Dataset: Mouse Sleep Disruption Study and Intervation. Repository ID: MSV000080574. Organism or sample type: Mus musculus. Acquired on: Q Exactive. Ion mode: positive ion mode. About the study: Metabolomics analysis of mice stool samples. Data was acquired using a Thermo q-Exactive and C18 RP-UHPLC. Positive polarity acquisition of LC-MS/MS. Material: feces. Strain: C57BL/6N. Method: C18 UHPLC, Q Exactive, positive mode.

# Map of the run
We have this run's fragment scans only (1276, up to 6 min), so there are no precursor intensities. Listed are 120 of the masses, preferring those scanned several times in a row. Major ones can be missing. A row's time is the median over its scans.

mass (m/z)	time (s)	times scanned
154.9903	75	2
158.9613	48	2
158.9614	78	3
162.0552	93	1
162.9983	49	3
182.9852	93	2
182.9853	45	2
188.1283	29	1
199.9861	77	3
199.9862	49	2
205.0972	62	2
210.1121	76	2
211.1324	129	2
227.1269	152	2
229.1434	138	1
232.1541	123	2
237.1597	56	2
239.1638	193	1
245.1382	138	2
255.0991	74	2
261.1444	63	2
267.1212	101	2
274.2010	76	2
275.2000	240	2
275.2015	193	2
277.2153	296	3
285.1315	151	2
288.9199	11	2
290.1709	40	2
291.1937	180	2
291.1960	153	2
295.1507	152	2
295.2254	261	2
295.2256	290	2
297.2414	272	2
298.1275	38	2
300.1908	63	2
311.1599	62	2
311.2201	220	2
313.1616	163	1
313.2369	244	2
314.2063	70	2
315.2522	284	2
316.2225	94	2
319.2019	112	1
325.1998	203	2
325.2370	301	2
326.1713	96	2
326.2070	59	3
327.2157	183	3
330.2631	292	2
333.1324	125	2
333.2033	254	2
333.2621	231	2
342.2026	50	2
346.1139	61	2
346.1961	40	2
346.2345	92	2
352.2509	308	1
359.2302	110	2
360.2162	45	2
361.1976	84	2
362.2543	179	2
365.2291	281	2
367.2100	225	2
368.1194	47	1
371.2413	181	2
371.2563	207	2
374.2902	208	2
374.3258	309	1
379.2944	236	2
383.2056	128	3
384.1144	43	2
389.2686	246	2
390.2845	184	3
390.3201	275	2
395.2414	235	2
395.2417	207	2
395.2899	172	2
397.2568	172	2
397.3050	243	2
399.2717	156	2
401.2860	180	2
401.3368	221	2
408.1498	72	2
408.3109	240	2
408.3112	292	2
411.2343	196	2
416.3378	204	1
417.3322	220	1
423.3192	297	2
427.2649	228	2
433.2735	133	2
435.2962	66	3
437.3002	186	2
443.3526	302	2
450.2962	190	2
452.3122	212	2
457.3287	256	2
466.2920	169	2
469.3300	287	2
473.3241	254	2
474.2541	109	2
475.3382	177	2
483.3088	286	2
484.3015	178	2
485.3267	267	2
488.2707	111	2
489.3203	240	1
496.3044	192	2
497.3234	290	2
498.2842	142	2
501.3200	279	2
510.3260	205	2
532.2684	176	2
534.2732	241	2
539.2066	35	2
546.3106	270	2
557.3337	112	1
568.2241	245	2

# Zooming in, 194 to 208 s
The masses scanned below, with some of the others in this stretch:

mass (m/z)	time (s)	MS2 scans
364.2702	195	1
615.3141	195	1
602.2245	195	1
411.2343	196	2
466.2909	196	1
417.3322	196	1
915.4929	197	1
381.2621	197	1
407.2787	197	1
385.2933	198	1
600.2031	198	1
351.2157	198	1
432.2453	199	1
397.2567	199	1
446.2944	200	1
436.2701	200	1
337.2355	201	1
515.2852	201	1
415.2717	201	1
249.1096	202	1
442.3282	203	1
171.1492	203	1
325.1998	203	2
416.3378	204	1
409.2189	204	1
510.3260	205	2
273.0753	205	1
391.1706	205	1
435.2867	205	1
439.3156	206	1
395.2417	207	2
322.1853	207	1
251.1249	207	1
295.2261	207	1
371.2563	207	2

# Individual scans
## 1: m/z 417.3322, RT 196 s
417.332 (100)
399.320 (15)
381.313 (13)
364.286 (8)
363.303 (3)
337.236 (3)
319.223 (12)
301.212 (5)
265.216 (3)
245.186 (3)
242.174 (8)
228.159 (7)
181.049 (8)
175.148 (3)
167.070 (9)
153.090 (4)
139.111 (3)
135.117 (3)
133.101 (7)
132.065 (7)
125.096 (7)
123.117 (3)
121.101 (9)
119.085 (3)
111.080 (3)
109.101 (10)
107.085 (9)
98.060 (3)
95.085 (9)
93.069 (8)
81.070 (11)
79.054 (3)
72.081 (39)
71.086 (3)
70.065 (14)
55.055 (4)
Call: The ion is C22H45N2O5+.
Peak assignments: 417.332 precursor; 399.320 C22H43N2O4+ loss of H2O; 381.313 C22H41N2O3+ loss of 2 H2O; 364.286 C22H38NO3+ loss of 2 H2O + NH3; 363.303 C22H39N2O2+ loss of 3 H2O; 319.223 C15H31N2O5+ loss of C7H14; 301.212 C15H29N2O4+ loss of C7H16O; 245.186 C12H25N2O3+ loss of C10H20O2; 242.174 C13H24NO3+ loss of C9H21NO2; 228.159 C12H22NO3+ loss of C10H23NO2; 181.049 C9H9O4+; 175.148 C13H19+; 167.070 C9H11O3+; 153.090 C9H13O2+; 139.111 C9H15O+; 135.117 C10H15+; 133.101 C10H13+; 132.065 C5H10NO3+; 125.096 C8H13O+; 123.117 C9H15+; 119.085 C9H11+; 111.080 C7H11O+; 109.101 C8H13+; 107.085 C8H11+; 98.060 C5H8NO+; 95.085 C7H11+; 93.069 C7H9+; 81.070 C6H9+; 79.054 C6H7+; 72.081 C4H10N+; 71.086 C5H11+; 70.065 C4H8N+; 55.055 C4H7+

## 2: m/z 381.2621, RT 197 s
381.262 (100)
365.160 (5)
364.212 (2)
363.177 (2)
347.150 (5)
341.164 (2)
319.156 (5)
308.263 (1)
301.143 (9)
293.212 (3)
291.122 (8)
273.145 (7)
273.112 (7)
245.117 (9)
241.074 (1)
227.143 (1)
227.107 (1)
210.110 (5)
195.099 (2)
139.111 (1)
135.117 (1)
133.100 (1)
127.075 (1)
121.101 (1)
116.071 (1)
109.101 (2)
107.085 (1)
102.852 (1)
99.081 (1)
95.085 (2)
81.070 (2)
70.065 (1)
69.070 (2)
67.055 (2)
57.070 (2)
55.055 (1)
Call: By mass alone: 135.117 C10H15+, 116.071 C5H10NO2+, 107.085 C8H11+, 95.085 C7H11+, 81.070 C6H9+, 70.065 C4H8N+, 69.070 C5H9+, 67.055 C5H7+, 57.070 C4H9+, 55.055 C4H7+.

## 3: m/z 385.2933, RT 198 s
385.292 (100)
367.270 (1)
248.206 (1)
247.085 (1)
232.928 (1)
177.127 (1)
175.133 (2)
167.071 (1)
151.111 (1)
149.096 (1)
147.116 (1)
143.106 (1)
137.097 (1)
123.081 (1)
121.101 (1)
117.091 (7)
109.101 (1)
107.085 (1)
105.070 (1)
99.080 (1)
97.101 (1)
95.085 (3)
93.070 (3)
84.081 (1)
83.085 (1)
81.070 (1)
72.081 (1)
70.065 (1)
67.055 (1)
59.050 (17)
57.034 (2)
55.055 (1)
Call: Tentative composition C22H41O5+. This scan alone may not settle the call.
Peak assignments: 385.292 precursor; 177.127 C12H17O+; 175.133 C9H19O3+; 167.071 C9H11O3+; 151.111 C10H15O+; 149.096 C10H13O+; 147.116 C11H15+; 143.106 C8H15O2+; 137.097 C9H13O+; 123.081 C8H11O+; 117.091 C6H13O2+; 109.101 C8H13+; 107.085 C8H11+; 105.070 C8H9+; 99.080 C6H11O+; 97.101 C7H13+; 95.085 C7H11+; 93.070 C7H9+; 83.085 C6H11+; 81.070 C6H9+; 67.055 C5H7+; 59.050 C3H7O+; 57.034 C3H5O+; 55.055 C4H7+

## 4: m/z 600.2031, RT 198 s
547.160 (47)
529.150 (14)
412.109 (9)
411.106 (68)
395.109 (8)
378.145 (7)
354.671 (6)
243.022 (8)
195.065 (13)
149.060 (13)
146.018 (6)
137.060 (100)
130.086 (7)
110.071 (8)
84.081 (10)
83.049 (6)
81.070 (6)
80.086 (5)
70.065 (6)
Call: Likely formula C30H30O12 ([M+NH4]+, ion C30H34NO12+).
Peak assignments: 547.160 C30H27O10+ loss of 2 H2O + NH3; 529.150 C30H25O9+; 411.106 C22H19O8+ loss of C8H15NO4; 395.109 C22H19O7+; 195.065 C10H11O4+; 149.060 C9H9O2+; 137.060 C8H9O2+; 83.049 C5H7O+; 81.070 C6H9+

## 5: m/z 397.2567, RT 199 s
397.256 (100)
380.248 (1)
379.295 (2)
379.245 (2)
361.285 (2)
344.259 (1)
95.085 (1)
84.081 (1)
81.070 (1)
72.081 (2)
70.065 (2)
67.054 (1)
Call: Precursor loses H2O to 379.245. By mass alone: 95.085 C7H11+, 84.081 C5H10N+, 81.070 C6H9+, 72.081 C4H10N+, 70.065 C4H8N+, 67.054 C5H7+.

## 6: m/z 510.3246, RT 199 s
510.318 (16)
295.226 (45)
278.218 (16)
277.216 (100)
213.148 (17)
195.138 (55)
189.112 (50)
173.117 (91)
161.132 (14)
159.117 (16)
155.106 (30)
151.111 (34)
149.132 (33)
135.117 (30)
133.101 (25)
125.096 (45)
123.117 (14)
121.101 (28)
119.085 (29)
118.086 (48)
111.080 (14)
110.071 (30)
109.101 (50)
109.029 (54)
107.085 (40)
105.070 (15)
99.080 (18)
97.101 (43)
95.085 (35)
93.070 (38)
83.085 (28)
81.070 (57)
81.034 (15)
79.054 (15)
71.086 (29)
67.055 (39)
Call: Tentative composition C24H48NO10+. This scan alone may not settle the call.
Peak assignments: 277.216 C18H29O2+; 213.148 C12H21O3+; 195.138 C12H19O2+; 189.112 C9H17O4+; 173.117 C9H17O3+; 161.132 C12H17+; 159.117 C12H15+; 155.106 C9H15O2+; 151.111 C10H15O+; 149.132 C11H17+; 135.117 C10H15+; 133.101 C10H13+; 125.096 C8H13O+; 123.117 C9H15+; 119.085 C9H11+; 111.080 C7H11O+; 109.101 C8H13+; 109.029 C6H5O2+; 107.085 C8H11+; 105.070 C8H9+; 99.080 C6H11O+; 97.101 C7H13+; 95.085 C7H11+; 93.070 C7H9+; 83.085 C6H11+; 81.070 C6H9+; 81.034 C5H5O+; 79.054 C6H7+; 71.086 C5H11+; 67.055 C5H7+

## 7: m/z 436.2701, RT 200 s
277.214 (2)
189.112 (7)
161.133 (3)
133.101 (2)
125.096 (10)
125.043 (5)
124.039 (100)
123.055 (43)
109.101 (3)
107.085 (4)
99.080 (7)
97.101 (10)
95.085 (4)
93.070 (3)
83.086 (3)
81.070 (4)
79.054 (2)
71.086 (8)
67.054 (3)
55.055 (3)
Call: By mass alone: 97.101 C7H13+, 71.086 C5H11+.

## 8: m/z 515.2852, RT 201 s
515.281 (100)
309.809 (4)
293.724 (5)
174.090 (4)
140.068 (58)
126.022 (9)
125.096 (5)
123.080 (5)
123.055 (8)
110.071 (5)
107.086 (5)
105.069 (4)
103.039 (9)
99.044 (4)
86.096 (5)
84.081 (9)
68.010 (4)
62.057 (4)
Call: By mass alone: 107.086 C8H11+, 103.039 C4H7O3+, 86.096 C5H12N+, 84.081 C5H10N+.

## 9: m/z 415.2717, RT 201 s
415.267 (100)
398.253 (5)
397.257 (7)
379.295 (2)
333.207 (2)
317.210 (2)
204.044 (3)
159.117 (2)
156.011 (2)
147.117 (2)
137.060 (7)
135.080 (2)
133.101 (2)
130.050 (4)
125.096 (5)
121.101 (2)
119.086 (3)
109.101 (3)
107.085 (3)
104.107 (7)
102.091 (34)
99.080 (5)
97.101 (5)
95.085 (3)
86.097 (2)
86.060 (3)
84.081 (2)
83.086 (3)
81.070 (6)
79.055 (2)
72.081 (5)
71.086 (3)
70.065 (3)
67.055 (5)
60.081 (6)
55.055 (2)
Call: By mass alone: 159.117 C12H15+, 130.050 C5H8NO3+, 119.086 C9H11+, 109.101 C8H13+, 107.085 C8H11+, 104.107 C5H14NO+, 97.101 C7H13+, 95.085 C7H11+, 86.097 C5H12N+, 86.060 C4H8NO+, 84.081 C5H10N+, 83.086 C6H11+, 81.070 C6H9+, 79.055 C6H7+, 72.081 C4H10N+, 71.086 C5H11+, 70.065 C4H8N+, 67.055 C5H7+, 60.081 C3H10N+, 55.055 C4H7+.

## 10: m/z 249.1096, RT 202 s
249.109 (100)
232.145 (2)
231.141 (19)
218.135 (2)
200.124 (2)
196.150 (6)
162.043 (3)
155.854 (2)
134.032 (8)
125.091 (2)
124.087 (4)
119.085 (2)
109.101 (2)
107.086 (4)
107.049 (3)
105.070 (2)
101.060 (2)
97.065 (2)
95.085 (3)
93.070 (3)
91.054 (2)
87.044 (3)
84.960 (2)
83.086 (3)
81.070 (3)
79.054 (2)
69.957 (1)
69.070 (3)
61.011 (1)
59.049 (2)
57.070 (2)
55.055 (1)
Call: Tentative composition C12H18NaO4+. This scan alone may not settle the call.
Peak assignments: 249.109 precursor; 119.085 C9H11+ loss of C3H7NaO4; 109.101 C8H13+ loss of C4H5NaO4; 107.086 C8H11+ loss of C4H7NaO4; 107.049 C7H7O+ loss of C5H11NaO3; 105.070 C8H9+ loss of C4H9NaO4; 101.060 C5H9O2+ loss of C7H9NaO2; 97.065 C6H9O+ loss of C6H9NaO3; 95.085 C7H11+ loss of C5H7NaO4; 93.070 C7H9+ loss of C5H9NaO4; 91.054 C7H7+ loss of C5H11NaO4; 87.044 C4H7O2+ loss of C8H11NaO2; 83.086 C6H11+ loss of C6H7NaO4; 81.070 C6H9+ loss of C6H9NaO4; 79.054 C6H7+ loss of C6H11NaO4; 69.070 C5H9+ loss of C7H9NaO4; 59.049 C3H7O+ loss of C9H11NaO3; 57.070 C4H9+ loss of C8H9NaO4; 55.055 C4H7+ loss of C8H11NaO4

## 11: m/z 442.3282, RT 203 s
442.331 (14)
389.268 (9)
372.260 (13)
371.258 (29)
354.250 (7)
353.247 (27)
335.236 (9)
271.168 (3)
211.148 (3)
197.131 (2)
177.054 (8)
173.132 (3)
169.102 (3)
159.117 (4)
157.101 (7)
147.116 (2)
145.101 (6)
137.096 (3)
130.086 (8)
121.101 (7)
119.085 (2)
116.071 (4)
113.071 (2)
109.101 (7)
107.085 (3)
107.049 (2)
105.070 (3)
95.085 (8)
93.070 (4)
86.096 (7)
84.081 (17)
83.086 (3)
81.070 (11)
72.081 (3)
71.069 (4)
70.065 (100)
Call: By mass alone: 157.101 C12H13+, 145.101 C11H13+, 109.101 C8H13+, 86.096 C5H12N+, 84.081 C5H10N+, 81.070 C6H9+, 70.065 C4H8N+. Ranked ion formulas (unconfirmed): C21H49NO6P+ 0.20; C28H44NO3+ 0.11.

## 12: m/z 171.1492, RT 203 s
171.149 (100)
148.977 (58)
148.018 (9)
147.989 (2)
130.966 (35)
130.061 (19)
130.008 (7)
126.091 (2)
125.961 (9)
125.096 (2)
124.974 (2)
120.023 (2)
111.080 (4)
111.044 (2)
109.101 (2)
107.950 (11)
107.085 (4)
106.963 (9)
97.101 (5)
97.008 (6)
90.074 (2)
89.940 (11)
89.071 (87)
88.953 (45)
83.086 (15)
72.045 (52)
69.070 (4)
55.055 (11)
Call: The ion is C9H19N2O+.

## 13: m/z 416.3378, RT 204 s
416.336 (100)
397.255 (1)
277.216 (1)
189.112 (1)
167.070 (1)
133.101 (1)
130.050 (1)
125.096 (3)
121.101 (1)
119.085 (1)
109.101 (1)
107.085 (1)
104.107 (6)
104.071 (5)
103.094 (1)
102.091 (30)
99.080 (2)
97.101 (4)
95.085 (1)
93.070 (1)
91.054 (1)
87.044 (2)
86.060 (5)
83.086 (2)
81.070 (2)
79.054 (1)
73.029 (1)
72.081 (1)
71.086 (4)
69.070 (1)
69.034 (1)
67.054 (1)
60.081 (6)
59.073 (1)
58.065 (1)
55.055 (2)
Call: Tentative composition C23H46NO5+.
Peak assignments: 416.336 precursor; 125.096 C8H13O+; 104.107 C5H14NO+; 104.071 C4H10NO2+; 102.091 C5H12NO+; 99.080 C6H11O+; 97.101 C7H13+; 93.070 C7H9+; 87.044 C4H7O2+; 86.060 C4H8NO+; 83.086 C6H11+; 81.070 C6H9+; 71.086 C5H11+; 67.054 C5H7+; 60.081 C3H10N+; 55.055 C4H7+

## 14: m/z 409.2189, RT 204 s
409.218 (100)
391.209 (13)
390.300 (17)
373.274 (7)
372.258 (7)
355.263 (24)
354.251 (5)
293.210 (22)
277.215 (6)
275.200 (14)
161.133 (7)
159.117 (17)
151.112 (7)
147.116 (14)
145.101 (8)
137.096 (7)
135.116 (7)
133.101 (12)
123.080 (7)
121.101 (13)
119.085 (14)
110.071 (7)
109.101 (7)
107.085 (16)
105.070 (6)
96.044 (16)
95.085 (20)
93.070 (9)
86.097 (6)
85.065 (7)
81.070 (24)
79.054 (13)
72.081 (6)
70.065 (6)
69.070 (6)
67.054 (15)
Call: Precursor loses H2O to 391.209. By mass alone: 161.133 C12H17+, 159.117 C12H15+, 145.101 C11H13+, 133.101 C10H13+, 119.085 C9H11+, 109.101 C8H13+, 107.085 C8H11+, 105.070 C8H9+, 95.085 C7H11+, 93.070 C7H9+, 86.097 C5H12N+, 81.070 C6H9+, 79.054 C6H7+, 72.081 C4H10N+, 70.065 C4H8N+, 69.070 C5H9+, 67.054 C5H7+.

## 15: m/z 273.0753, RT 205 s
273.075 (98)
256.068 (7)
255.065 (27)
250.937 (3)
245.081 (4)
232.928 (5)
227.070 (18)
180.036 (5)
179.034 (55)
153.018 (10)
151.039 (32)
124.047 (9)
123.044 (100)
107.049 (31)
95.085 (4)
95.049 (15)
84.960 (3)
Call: [M+H]+ of C15H12O5; best candidate, uncertain: BIDD:ER0071, O=C1c2c(O)cc(O)cc2OCC1c1ccc(O)cc1. Class: Isoflavonoids.
Peak assignments: 273.075 precursor; 255.065 C15H11O4+ loss of H2O; 245.081 C14H13O4+ loss of CO; 227.070 C14H11O3+ loss of CH2O2; 179.034 C9H7O4+ loss of C6H6O; 153.018 C7H5O4+ loss of C8H8O; 151.039 C8H7O3+ loss of C7H6O2; 123.044 C7H7O2+ loss of C8H6O3; 107.049 C7H7O+ loss of C8H6O4; 95.049 C6H7O+ loss of C9H6O4
Candidates for C15H12O5 [M+H]+, with the chance of each: BIDD:ER0071, O=C1c2c(O)cc(O)cc2OCC1c1ccc(O)cc1: 52%; 6-Hydroxydihydrodaidzein, O=C1c2cc(O)c(O)cc2OCC1c1ccc(O)cc1: 18%; 8-Hydroxydihydrodaidzein, O=C1c2ccc(O)c(O)c2OCC1c1ccc(O)cc1: 5%; 7,8-dihydroxy-3-(4-hydroxyphenyl)-3,4-dihydrochromen-2-one, O=C1Oc2c(ccc(O)c2O)CC1c1ccc(O)cc1: 4%; other: 21%

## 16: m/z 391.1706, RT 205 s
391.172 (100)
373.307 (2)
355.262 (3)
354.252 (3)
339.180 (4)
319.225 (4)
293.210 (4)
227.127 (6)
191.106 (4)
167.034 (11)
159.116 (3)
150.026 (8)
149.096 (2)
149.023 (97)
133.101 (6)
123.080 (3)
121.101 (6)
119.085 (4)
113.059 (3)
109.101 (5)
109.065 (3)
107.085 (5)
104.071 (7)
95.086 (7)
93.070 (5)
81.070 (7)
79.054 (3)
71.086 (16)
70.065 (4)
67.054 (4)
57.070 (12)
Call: Likely formula C19H28O7 ([M+Na]+, ion C19H28NaO7+). Another ion of the same compound would help confirm this.
Peak assignments: 391.172 precursor; 167.034 C8H7O4+; 149.023 C8H5O3+; 133.101 C10H13+; 119.085 C9H11+; 109.101 C8H13+; 107.085 C8H11+; 95.086 C7H11+; 93.070 C7H9+; 81.070 C6H9+; 71.086 C5H11+; 57.070 C4H9+

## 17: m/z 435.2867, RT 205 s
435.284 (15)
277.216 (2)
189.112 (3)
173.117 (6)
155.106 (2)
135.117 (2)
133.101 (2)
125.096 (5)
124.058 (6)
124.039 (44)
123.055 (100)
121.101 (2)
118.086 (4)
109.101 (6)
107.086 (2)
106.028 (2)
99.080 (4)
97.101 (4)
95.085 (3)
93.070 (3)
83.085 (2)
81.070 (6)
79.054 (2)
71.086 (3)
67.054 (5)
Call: Tentative composition C24H39N2O5+. This scan alone may not settle the call.
Peak assignments: 435.284 precursor; 173.117 C9H17O3+; 125.096 C8H13O+; 124.039 C6H6NO2+; 123.055 C6H7N2O+; 109.101 C8H13+; 97.101 C7H13+; 81.070 C6H9+; 67.054 C5H7+

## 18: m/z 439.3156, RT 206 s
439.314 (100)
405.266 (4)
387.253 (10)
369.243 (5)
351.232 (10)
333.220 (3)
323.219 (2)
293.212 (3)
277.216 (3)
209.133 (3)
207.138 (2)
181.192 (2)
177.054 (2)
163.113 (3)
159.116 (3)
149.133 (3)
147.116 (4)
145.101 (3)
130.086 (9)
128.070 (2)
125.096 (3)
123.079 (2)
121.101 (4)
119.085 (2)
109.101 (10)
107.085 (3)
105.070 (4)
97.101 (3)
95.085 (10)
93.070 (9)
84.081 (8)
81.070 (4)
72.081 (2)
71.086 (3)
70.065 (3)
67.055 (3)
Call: Tentative composition C24H43N2O5+. Another ion of the same compound would help confirm this.
Peak assignments: 439.314 precursor; 323.219 C19H31O4+ loss of C5H12N2O; 293.212 C18H29O3+ loss of C6H14N2O2; 277.216 C18H29O2+ loss of C6H14N2O3; 209.133 C16H17+; 207.138 C13H19O2+; 177.054 C10H9O3+; 163.113 C11H15O+; 159.116 C12H15+; 149.133 C11H17+; 147.116 C11H15+; 145.101 C11H13+; 130.086 C6H12NO2+; 128.070 C6H10NO2+; 125.096 C8H13O+; 123.079 C8H11O+; 119.085 C9H11+; 109.101 C8H13+; 107.085 C8H11+; 105.070 C8H9+; 97.101 C7H13+; 95.085 C7H11+; 93.070 C7H9+; 84.081 C5H10N+; 81.070 C6H9+; 72.081 C4H10N+; 71.086 C5H11+; 70.065 C4H8N+; 67.055 C5H7+

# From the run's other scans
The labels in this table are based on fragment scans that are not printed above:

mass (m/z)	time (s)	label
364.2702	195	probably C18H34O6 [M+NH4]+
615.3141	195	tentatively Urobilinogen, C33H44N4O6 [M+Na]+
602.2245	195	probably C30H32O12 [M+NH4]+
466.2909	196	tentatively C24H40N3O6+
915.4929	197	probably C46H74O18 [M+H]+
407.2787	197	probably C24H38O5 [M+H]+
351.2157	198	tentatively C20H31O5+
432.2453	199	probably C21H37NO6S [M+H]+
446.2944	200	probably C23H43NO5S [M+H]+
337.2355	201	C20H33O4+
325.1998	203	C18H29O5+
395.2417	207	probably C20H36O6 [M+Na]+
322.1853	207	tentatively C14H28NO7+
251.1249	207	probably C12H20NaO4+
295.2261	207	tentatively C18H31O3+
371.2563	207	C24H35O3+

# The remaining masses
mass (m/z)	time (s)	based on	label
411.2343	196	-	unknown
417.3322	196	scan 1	C22H45N2O5+
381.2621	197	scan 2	unknown
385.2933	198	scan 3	tentatively C22H41O5+
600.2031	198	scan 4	probably C30H30O12 [M+NH4]+
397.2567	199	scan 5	unknown
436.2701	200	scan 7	unknown
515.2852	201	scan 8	unknown
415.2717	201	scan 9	unknown
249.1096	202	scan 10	tentatively C12H18NaO4+
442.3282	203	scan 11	unknown
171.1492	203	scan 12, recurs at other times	probably C9H19N2O+ (perhaps background, or a peak's tail)
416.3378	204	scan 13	tentatively C23H46NO5+
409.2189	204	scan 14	unknown
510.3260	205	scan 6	tentatively C24H48NO10+
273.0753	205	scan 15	tentatively BIDD:ER0071, C15H12O5 [M+H]+
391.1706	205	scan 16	probably C19H28O7 [M+Na]+
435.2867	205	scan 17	tentatively C24H39N2O5+
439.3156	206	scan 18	tentatively C24H43N2O5+